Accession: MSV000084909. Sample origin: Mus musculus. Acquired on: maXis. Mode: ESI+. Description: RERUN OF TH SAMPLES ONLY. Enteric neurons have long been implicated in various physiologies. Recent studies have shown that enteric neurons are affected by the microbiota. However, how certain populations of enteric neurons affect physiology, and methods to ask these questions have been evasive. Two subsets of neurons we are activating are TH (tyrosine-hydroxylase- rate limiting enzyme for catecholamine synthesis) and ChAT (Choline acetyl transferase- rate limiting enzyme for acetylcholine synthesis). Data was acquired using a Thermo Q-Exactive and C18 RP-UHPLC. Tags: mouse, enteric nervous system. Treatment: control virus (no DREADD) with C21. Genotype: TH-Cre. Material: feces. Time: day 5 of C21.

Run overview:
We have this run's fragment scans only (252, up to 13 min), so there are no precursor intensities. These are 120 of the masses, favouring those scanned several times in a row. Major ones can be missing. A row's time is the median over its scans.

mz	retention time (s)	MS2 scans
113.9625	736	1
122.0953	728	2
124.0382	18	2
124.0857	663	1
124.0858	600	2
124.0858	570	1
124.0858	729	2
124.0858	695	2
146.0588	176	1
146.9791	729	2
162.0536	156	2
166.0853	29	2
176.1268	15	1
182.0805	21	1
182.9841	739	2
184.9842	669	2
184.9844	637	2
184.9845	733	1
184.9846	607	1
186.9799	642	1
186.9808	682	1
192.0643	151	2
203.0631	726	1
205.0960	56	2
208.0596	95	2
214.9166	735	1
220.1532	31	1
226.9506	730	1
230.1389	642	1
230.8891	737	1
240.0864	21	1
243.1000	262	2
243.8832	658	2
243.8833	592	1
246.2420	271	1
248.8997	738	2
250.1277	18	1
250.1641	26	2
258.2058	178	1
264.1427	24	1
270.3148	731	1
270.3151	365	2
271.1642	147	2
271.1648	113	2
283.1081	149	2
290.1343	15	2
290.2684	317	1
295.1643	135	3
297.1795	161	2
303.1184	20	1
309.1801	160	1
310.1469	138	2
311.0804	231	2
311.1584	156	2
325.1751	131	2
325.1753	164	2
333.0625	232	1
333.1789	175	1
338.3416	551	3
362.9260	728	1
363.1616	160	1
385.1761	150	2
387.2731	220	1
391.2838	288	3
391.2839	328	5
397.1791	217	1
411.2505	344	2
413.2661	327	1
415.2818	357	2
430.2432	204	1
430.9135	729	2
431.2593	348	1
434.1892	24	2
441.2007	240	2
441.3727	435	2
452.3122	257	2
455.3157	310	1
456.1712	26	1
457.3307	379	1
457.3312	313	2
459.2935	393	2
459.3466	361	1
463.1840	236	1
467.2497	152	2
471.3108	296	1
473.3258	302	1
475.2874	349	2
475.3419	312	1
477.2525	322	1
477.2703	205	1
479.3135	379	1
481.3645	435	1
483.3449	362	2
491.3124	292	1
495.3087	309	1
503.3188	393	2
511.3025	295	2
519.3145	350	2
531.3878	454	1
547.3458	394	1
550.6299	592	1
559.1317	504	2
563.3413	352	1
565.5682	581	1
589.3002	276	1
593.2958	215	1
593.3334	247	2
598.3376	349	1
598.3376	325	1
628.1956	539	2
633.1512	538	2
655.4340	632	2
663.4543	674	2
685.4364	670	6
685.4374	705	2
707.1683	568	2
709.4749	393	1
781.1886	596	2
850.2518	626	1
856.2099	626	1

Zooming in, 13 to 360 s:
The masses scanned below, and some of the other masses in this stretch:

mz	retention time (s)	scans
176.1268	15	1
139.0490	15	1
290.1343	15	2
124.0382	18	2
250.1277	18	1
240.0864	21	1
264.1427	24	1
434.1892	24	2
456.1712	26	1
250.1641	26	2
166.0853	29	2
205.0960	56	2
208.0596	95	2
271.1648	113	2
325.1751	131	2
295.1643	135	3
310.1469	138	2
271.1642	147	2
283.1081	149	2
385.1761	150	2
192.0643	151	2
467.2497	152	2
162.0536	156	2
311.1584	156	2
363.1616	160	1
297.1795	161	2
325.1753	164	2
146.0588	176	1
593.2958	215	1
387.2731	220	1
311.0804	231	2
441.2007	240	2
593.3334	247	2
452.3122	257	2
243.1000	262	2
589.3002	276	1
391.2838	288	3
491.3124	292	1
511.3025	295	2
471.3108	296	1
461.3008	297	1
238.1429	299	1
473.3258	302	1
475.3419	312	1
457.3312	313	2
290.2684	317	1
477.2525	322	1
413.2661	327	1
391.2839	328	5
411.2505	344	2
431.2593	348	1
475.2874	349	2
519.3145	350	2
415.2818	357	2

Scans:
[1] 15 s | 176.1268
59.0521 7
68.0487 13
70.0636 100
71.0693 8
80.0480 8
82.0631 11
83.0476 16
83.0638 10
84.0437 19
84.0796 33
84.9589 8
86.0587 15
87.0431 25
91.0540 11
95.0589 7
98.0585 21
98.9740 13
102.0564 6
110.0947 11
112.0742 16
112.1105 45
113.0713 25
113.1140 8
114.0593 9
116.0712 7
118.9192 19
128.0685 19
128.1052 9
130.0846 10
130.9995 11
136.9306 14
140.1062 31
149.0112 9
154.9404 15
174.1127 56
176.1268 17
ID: Ion formula probably C8H18NO3+. A better scan would help confirm this.
Peak assignments:
- 68.0487 = C4H6N+
- 70.0636 = C4H8N+
- 80.0480 = C5H6N+
- 83.0476 = C5H7O+
- 84.0437 = C4H6NO+
- 84.0796 = C5H10N+
- 86.0587 = C4H8NO+
- 87.0431 = C4H7O2+
- 91.0540 = C7H7+
- 98.0585 = C5H8NO+
- 110.0947 = C7H12N+
- 112.0742 = C6H10NO+
- 112.1105 = C7H14N+
- 128.0685 = C6H10NO2+
- 128.1052 = C7H14NO+
- 130.0846 = C6H12NO2+
- 140.1062 = C8H14NO+
- 176.1268 = C8H18NO3+ (precursor)

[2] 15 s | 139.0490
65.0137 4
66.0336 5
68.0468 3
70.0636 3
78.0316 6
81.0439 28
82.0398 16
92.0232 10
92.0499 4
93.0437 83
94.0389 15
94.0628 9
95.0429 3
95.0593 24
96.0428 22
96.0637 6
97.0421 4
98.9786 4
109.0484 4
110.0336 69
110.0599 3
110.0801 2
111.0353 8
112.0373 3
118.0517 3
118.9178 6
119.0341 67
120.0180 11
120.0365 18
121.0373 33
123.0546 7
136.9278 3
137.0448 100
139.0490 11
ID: Likely formula C6H6N2O2 ([M+H]+, ion C6H7N2O2+). Some main peaks are unassigned, so the spectrum may be mixed.

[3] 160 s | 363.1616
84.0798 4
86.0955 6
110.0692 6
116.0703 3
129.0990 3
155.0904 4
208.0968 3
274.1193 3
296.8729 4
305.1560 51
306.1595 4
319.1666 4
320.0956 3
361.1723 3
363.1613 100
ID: Low-mass fragments fit 116.0703 C5H10NO2+, 86.0955 C5H12N+, 84.0798 C5H10N+.

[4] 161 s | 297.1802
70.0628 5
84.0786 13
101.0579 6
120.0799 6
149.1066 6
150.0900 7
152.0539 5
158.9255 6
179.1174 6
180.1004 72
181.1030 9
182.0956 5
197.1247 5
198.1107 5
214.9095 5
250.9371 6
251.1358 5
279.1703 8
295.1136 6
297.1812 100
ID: Tentative formulas, best first: C15H25N2O4+, score 0.70. If right, neutral C15H24N2O4, [M+H]+. If C15H25N2O4+: assigned product ions: 251.1358 C13H19N2O3+, 198.1107 C10H16NO3+, 182.0956 C13H12N+, 180.1004 C10H14NO2+, 179.1174 C10H15N2O+, 150.0900 C9H12NO+, 149.1066 C9H13N2+, 120.0799 C8H10N+, 101.0579 C5H9O2+.

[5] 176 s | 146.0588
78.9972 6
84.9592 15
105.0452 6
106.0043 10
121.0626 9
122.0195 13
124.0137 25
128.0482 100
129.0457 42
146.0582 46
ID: Ion formula probably C9H8NO+.
Peak assignments:
- 128.0482 = C9H6N+
- 146.0582 = C9H8NO+ (precursor)

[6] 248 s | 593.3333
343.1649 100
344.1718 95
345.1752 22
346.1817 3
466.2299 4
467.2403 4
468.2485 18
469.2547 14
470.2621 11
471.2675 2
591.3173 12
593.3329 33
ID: Likely formula C33H44N4O6 ([M+H]+, ion C33H45N4O6+). Likely class: Tetrapyrroles and derivatives.
Possible structures for C33H44N4O6 [M+H]+ (probability):
- CCC1=C(C)C(=O)NC1CC1=NC(=Cc2[nH]c(CC3NC(=O)C(CC)C3C)c(C)c2CCC(=O)O)C(CCC(=O)O)=C1C (in silico): 12%
- CCC=C(C)C(Cc1[nH]c(C=C2N=C(CC3NC(=O)C(C)=C3CC)C(C)=C2CCC(=O)O)c(CCC(=O)O)c1C)NC=O: 4%
- none of these: 84%
Peak assignments:
- 343.1649 = C24H23O2+
- 344.1718 = C22H22N3O+
- 467.2403 = C28H35O6+
- 469.2547 = C28H37O6+
- 593.3329 = C33H45N4O6+ (precursor)

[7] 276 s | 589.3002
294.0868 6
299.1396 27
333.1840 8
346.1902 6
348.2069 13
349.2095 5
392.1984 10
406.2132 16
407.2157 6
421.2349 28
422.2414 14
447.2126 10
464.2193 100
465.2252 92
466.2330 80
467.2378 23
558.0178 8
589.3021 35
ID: Likely formula C33H40N4O6 ([M+H]+, ion C33H41N4O6+). Likely class: Tetrapyrroles and derivatives.
Possible structures for C33H40N4O6 [M+H]+ (probability):
- CC=C1C(=CC2=NC(=Cc3[nH]c(CC4NC(=O)C(CC)=C4C)c(C)c3CCC(=O)O)C(CCC(=O)O)=C2C)NC(=O)C1C (in silico): 13%
- none of these: 87%
Peak assignments:
- 299.1396 = C22H19O+
- 333.1840 = C23H25O2+
- 346.1902 = C22H24N3O+
- 348.2069 = C24H28O2+•
- 392.1984 = C28H26NO+
- 406.2132 = C29H28NO+
- 447.2126 = C28H31O5+
- 464.2193 = C31H30NO3+
- 465.2252 = C28H33O6+
- 589.3021 = C33H41N4O6+ (precursor)

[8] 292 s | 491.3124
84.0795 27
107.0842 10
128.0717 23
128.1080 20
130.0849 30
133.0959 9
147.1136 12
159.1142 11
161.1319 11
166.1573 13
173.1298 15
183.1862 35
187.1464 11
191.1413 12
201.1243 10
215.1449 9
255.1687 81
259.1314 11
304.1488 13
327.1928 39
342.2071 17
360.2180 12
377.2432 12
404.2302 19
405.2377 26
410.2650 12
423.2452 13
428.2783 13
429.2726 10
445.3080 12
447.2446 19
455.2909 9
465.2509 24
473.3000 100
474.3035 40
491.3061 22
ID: Neutral losses: H2O to 473.3000, C5H8 to 423.2452. Tentative formulas, best first: C27H43N2O6+, score 0.53. If right, neutral C27H42N2O6, [M+H]+. If C27H43N2O6+: assigned product ions: 473.3000 C27H41N2O5+, 447.2446 C24H35N2O6+, 429.2726 C25H37N2O4+, 428.2783 C26H38NO4+, 423.2452 C22H35N2O6+, 410.2650 C26H36NO3+, 377.2432 C26H33O2+, 327.1928 C21H27O3+, 259.1314 C16H19O3+, 255.1687 C13H23N2O3+, 201.1243 C14H17O+, 191.1413 C13H19O+, 187.1464 C14H19+, 173.1298 C13H17+, 166.1573 C11H20N+, 161.1319 C12H17+, 159.1142 C12H15+, 133.0959 C5H13N2O2+, 130.0849 C6H12NO2+, 107.0842 C8H11+, 84.0795 C5H10N+.

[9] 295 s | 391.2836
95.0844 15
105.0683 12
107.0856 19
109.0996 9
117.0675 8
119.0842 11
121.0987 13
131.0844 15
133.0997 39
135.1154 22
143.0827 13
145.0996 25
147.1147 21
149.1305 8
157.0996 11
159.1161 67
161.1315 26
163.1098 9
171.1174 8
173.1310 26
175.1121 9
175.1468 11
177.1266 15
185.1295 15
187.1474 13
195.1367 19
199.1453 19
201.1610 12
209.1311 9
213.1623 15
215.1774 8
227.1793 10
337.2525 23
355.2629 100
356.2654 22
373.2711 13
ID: Likely formula C24H38O4 ([M+H]+, ion C24H39O4+).
Possible structures for C24H38O4 [M+H]+ (probability):
- CC(CCC(=O)O)C1CCC2C3CC(=O)C4CC(O)CCC4(C)C3CCC12C: 9%
- 3beta,7beta-Dihydroxychol-5-en-24-oic Acid, CC(CCC(=O)O)C1CCC2C3C(O)C=C4CC(O)CCC4(C)C3CCC12C: 5%
- none of these: 86%
Peak assignments:
- 95.0844 = C7H11+
- 105.0683 = C8H9+
- 107.0856 = C8H11+
- 109.0996 = C8H13+
- 119.0842 = C9H11+
- 131.0844 = C10H11+
- 133.0997 = C10H13+
- 135.1154 = C10H15+
- 145.0996 = C11H13+
- 147.1147 = C11H15+
- 149.1305 = C11H17+
- 157.0996 = C12H13+
- 159.1161 = C12H15+
- 161.1315 = C12H17+
- 163.1098 = C11H15O+
- 173.1310 = C13H17+
- 175.1468 = C13H19+
- 177.1266 = C12H17O+
- 185.1295 = C14H17+
- 187.1474 = C14H19+
- 195.1367 = C12H19O2+
- 199.1453 = C15H19+
- 201.1610 = C15H21+
- 209.1311 = C16H17+
- 213.1623 = C16H21+
- 215.1774 = C16H23+
- 373.2711 = C24H37O3+

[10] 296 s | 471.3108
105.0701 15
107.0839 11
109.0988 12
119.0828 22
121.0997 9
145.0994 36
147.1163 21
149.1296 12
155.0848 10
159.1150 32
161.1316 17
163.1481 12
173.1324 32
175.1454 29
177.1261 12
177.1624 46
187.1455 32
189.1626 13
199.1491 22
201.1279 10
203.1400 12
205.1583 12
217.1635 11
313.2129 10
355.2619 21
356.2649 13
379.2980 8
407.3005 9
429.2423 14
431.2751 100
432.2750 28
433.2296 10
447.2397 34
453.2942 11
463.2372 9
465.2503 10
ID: Ion formula probably C29H43O5+.
Peak assignments:
- 105.0701 = C8H9+
- 107.0839 = C8H11+
- 121.0997 = C9H13+
- 145.0994 = C11H13+
- 147.1163 = C11H15+
- 155.0848 = C12H11+
- 159.1150 = C12H15+
- 161.1316 = C12H17+
- 175.1454 = C13H19+
- 177.1261 = C12H17O+
- 177.1624 = C13H21+
- 187.1455 = C14H19+
- 189.1626 = C14H21+
- 203.1400 = C14H19O+
- 205.1583 = C14H21O+
- 313.2129 = C21H29O2+
- 355.2619 = C24H35O2+
- 379.2980 = C27H39O+
- 431.2751 = C26H39O5+
- 453.2942 = C29H41O4+

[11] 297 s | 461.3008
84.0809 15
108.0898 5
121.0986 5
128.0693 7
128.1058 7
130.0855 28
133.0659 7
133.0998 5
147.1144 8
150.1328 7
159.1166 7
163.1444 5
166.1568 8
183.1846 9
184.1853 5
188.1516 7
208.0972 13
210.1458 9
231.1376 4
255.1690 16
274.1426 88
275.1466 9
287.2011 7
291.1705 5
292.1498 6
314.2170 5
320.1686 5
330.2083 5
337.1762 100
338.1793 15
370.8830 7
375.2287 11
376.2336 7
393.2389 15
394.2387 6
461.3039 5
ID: Likely formula C26H40N2O5 ([M+H]+, ion C26H41N2O5+). A better scan would help confirm this.
Peak assignments:
- 84.0809 = C5H10N+
- 128.0693 = C6H10NO2+
- 128.1058 = C7H14NO+
- 130.0855 = C6H12NO2+
- 133.0998 = C10H13+
- 147.1144 = C11H15+
- 159.1166 = C12H15+
- 166.1568 = C11H20N+
- 183.1846 = C11H23N2+
- 208.0972 = C14H12N2+•
- 210.1458 = C12H20NO2+
- 231.1376 = C15H19O2+
- 255.1690 = C13H23N2O3+
- 274.1426 = C16H20NO3+
- 292.1498 = C16H22NO4+

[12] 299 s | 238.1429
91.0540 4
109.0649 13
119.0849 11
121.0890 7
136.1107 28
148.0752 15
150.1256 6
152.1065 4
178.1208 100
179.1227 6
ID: Likely formula C13H19NO3 ([M+H]+, ion C13H20NO3+).
Peak assignments:
- 109.0649 = C7H9O+
- 119.0849 = C9H11+
- 136.1107 = C9H14N+
- 148.0752 = C9H10NO+
- 150.1256 = C10H16N+
- 178.1208 = C11H16NO+

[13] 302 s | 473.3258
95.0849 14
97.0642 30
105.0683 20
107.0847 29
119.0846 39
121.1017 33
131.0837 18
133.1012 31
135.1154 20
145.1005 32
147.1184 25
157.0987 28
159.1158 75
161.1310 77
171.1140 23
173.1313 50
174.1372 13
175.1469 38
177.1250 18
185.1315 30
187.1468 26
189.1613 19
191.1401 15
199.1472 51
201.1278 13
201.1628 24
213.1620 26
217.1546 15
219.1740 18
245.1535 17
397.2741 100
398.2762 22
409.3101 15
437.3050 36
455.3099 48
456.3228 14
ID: Composition C29H45O5+; not identified further.
Peak assignments:
- 95.0849 = C7H11+
- 97.0642 = C6H9O+
- 105.0683 = C8H9+
- 107.0847 = C8H11+
- 119.0846 = C9H11+
- 131.0837 = C10H11+
- 133.1012 = C10H13+
- 135.1154 = C10H15+
- 145.1005 = C11H13+
- 157.0987 = C12H13+
- 159.1158 = C12H15+
- 161.1310 = C12H17+
- 171.1140 = C13H15+
- 173.1313 = C13H17+
- 175.1469 = C13H19+
- 177.1250 = C12H17O+
- 185.1315 = C14H17+
- 187.1468 = C14H19+
- 189.1613 = C14H21+
- 191.1401 = C13H19O+
- 199.1472 = C15H19+
- 201.1628 = C15H21+
- 213.1620 = C16H21+
- 219.1740 = C15H23O+
- 455.3099 = C29H43O4+
- 456.3228 = C29H44O4+•

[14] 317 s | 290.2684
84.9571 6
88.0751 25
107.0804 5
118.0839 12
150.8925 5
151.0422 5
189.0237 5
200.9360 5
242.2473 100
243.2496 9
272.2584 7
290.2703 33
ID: Ion formula probably C16H36NO3+.
Possible structures for C16H36NO3 [M]+ (probability):
- dodecyl-hydroxy-bis(2-hydroxyethyl)azanium, CCCCCCCCCCCC[N+](O)(CCO)CCO: 43%
- none of these: 57%
Peak assignments:
- 88.0751 = C4H10NO+
- 242.2473 = C15H32NO+

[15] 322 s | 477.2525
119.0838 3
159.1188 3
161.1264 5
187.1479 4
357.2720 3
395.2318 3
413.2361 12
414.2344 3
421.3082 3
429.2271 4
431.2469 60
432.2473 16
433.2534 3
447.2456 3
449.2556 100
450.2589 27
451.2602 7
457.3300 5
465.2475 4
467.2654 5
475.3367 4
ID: Neutral losses: CO to 449.2556, CH2O2 + H2O to 413.2361. Tentative formulas, best first: C24H37N4O4S+, score 0.16; C25H38N2O5P+, score 0.11.

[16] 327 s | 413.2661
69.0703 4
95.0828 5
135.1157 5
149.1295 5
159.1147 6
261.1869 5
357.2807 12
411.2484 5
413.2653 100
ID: Composition C24H38NaO4+; not identified further. Another ion of the same compound would help confirm this.
Peak assignments:
- 69.0703 = C5H9+
- 135.1157 = C10H15+
- 159.1147 = C12H15+
- 413.2653 = C24H38NaO4+ (precursor)

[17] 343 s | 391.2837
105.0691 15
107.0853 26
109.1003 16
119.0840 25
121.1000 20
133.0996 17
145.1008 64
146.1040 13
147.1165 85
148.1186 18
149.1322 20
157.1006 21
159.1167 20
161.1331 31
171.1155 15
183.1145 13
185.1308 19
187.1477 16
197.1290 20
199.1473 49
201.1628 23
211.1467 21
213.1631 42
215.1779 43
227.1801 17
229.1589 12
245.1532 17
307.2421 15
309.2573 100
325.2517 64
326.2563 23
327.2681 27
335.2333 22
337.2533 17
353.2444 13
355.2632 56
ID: [M+H]+ of C24H38O4; best candidate, uncertain: 12-Ketolithocholic acid, CC(CCC(=O)O)C1CCC2C3CCC4CC(O)CCC4(C)C3CC(=O)C12C. Likely class: Steroids and steroid derivatives.
Possible structures for C24H38O4 [M+H]+ (probability):
- 12-Ketolithocholic acid, CC(CCC(=O)O)C1CCC2C3CCC4CC(O)CCC4(C)C3CC(=O)C12C: 51%
- 7beta-Hydroxy-12-oxo-5beta-cholan-24-oic Acid, CC(CCC(=O)O)C1CCC2C3C(O)CC4CCCCC4(C)C3CC(=O)C12C: 4%
- none of these: 45%
Peak assignments:
- 105.0691 = C8H9+
- 107.0853 = C8H11+
- 109.1003 = C8H13+
- 119.0840 = C9H11+
- 121.1000 = C9H13+
- 133.0996 = C10H13+
- 145.1008 = C11H13+
- 147.1165 = C11H15+
- 149.1322 = C11H17+
- 157.1006 = C12H13+
- 171.1155 = C13H15+
- 183.1145 = C14H15+
- 185.1308 = C14H17+
- 187.1477 = C14H19+
- 199.1473 = C15H19+
- 201.1628 = C15H21+
- 211.1467 = C16H19+
- 213.1631 = C16H21+
- 215.1779 = C16H23+
- 245.1532 = C16H21O2+
- 309.2573 = C23H33+
- 325.2517 = C23H33O+

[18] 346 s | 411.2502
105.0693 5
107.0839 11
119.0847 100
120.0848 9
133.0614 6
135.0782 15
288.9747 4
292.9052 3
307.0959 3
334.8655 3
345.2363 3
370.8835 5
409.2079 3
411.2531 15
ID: [M+Na]+ of C24H36O4; best candidate, uncertain: 3,12-Diketocholanic acid, CC(CCC(=O)O)C1CCC2C3CCC4CC(=O)CCC4(C)C3CC(=O)C12C. Another ion of the same compound would help confirm this.
Peak assignments:
- 105.0693 = C8H9+
- 107.0839 = C8H11+
- 119.0847 = C9H11+
- 133.0614 = C7H10NaO+
- 135.0782 = C9H11O+

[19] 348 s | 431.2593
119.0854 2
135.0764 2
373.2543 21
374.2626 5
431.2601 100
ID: Likely formula C20H40O8 ([M+Na]+, ion C20H40NaO8+). A better scan would help confirm this.
Possible structures for C20H40O8 [M+Na]+ (probability):
- CCCCCCCCOCCOCCOCCOCCOCCOCC(=O)O: 37%
- none of these: 63%
Peak assignments:
- 119.0854 = C9H11+
- 135.0764 = C7H12NaO+
- 431.2601 = C20H40NaO8+ (precursor)

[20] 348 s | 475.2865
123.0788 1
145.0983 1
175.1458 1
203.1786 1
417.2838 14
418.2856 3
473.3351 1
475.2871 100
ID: Likely formula C22H44O9 ([M+Na]+, ion C22H44NaO9+). A better scan would help confirm this.
Possible structures for C22H44O9 [M+Na]+ (probability):
- CCCCCCCCOCCOCCOCCOCCOCCOCCOCC(=O)O: 33%
- none of these: 67%
Peak assignments:
- 123.0788 = C8H11O+
- 175.1458 = C13H19+
- 203.1786 = C15H23+
- 417.2838 = C22H41O7+
- 475.2871 = C22H44NaO9+ (precursor)

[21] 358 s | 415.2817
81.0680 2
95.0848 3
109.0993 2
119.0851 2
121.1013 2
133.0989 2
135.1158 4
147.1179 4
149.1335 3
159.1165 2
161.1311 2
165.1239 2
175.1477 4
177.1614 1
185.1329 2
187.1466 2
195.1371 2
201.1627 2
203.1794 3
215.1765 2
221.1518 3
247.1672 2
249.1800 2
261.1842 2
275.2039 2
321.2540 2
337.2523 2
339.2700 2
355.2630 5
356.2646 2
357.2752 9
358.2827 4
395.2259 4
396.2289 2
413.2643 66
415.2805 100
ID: Composition C24H40NaO4+; not identified further.

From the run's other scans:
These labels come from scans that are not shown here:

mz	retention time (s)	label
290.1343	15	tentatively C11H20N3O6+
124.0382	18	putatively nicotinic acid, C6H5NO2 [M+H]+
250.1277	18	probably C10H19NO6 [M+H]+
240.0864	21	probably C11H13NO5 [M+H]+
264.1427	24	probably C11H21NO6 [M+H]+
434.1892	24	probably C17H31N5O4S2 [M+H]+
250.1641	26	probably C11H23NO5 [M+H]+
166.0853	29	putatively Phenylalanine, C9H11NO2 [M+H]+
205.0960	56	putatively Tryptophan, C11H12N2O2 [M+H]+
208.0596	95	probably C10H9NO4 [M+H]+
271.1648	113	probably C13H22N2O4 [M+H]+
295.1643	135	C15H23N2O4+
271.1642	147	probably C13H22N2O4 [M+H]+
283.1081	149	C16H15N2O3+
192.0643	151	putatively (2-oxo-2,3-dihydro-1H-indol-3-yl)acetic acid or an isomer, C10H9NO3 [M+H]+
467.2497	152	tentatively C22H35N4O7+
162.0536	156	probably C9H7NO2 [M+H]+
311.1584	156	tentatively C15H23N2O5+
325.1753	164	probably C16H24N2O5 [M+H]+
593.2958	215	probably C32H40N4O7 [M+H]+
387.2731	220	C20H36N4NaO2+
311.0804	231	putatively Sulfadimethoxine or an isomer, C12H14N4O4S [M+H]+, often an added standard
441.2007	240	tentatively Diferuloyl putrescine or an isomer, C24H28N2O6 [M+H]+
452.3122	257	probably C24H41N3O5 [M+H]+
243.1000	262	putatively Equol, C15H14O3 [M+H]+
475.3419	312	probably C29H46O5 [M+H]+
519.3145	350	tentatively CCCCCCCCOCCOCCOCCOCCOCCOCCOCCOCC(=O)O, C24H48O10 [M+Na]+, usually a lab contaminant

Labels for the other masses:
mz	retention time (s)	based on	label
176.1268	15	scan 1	tentatively C8H18NO3+
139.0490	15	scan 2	probably C6H6N2O2 [M+H]+ (the spectrum may be mixed)
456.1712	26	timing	probably [M+Na]+ of the molecule that gives 434.1892 (C17H31N5O4S2)
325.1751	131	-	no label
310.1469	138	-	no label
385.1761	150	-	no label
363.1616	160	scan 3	no label
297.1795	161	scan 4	no label
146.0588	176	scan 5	tentatively C9H8NO+
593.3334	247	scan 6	probably C33H44N4O6 [M+H]+
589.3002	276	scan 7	probably C33H40N4O6 [M+H]+
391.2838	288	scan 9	probably C24H38O4 [M+H]+
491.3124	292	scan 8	no label
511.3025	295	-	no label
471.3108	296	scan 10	tentatively C29H43O5+
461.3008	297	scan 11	probably C26H40N2O5 [M+H]+
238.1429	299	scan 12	probably C13H19NO3 [M+H]+
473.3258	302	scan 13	C29H45O5+
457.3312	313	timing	probably [M+H-H2O]+ of the molecule that gives 475.3419 (C29H46O5)
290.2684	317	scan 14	tentatively C16H36NO3+
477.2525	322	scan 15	no label
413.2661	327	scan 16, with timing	probably [M+Na]+ of the molecule that gives 391.2839 (tentatively 12-Ketolithocholic acid)
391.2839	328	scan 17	tentatively 12-Ketolithocholic acid, C24H38O4 [M+H]+
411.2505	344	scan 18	tentatively 3,12-Diketocholanic acid, C24H36O4 [M+Na]+
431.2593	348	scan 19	probably C20H40O8 [M+Na]+
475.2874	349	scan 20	probably C22H44O9 [M+Na]+
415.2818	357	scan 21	probably C24H40NaO4+

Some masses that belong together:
- At 24 s, 2 masses probably come from one molecule, C17H31N5O4S2: 434.1892 [M+H]+ and 456.1712 [M+Na]+.
- At 312 s, 2 masses probably come from one molecule, C29H46O5: 475.3419 [M+H]+ and 457.3312 [M+H-H2O]+.
- At 328 s, 2 masses probably come from one molecule, tentatively 12-Ketolithocholic acid (C24H38O4): 391.2839 [M+H]+ and 413.2661 [M+Na]+.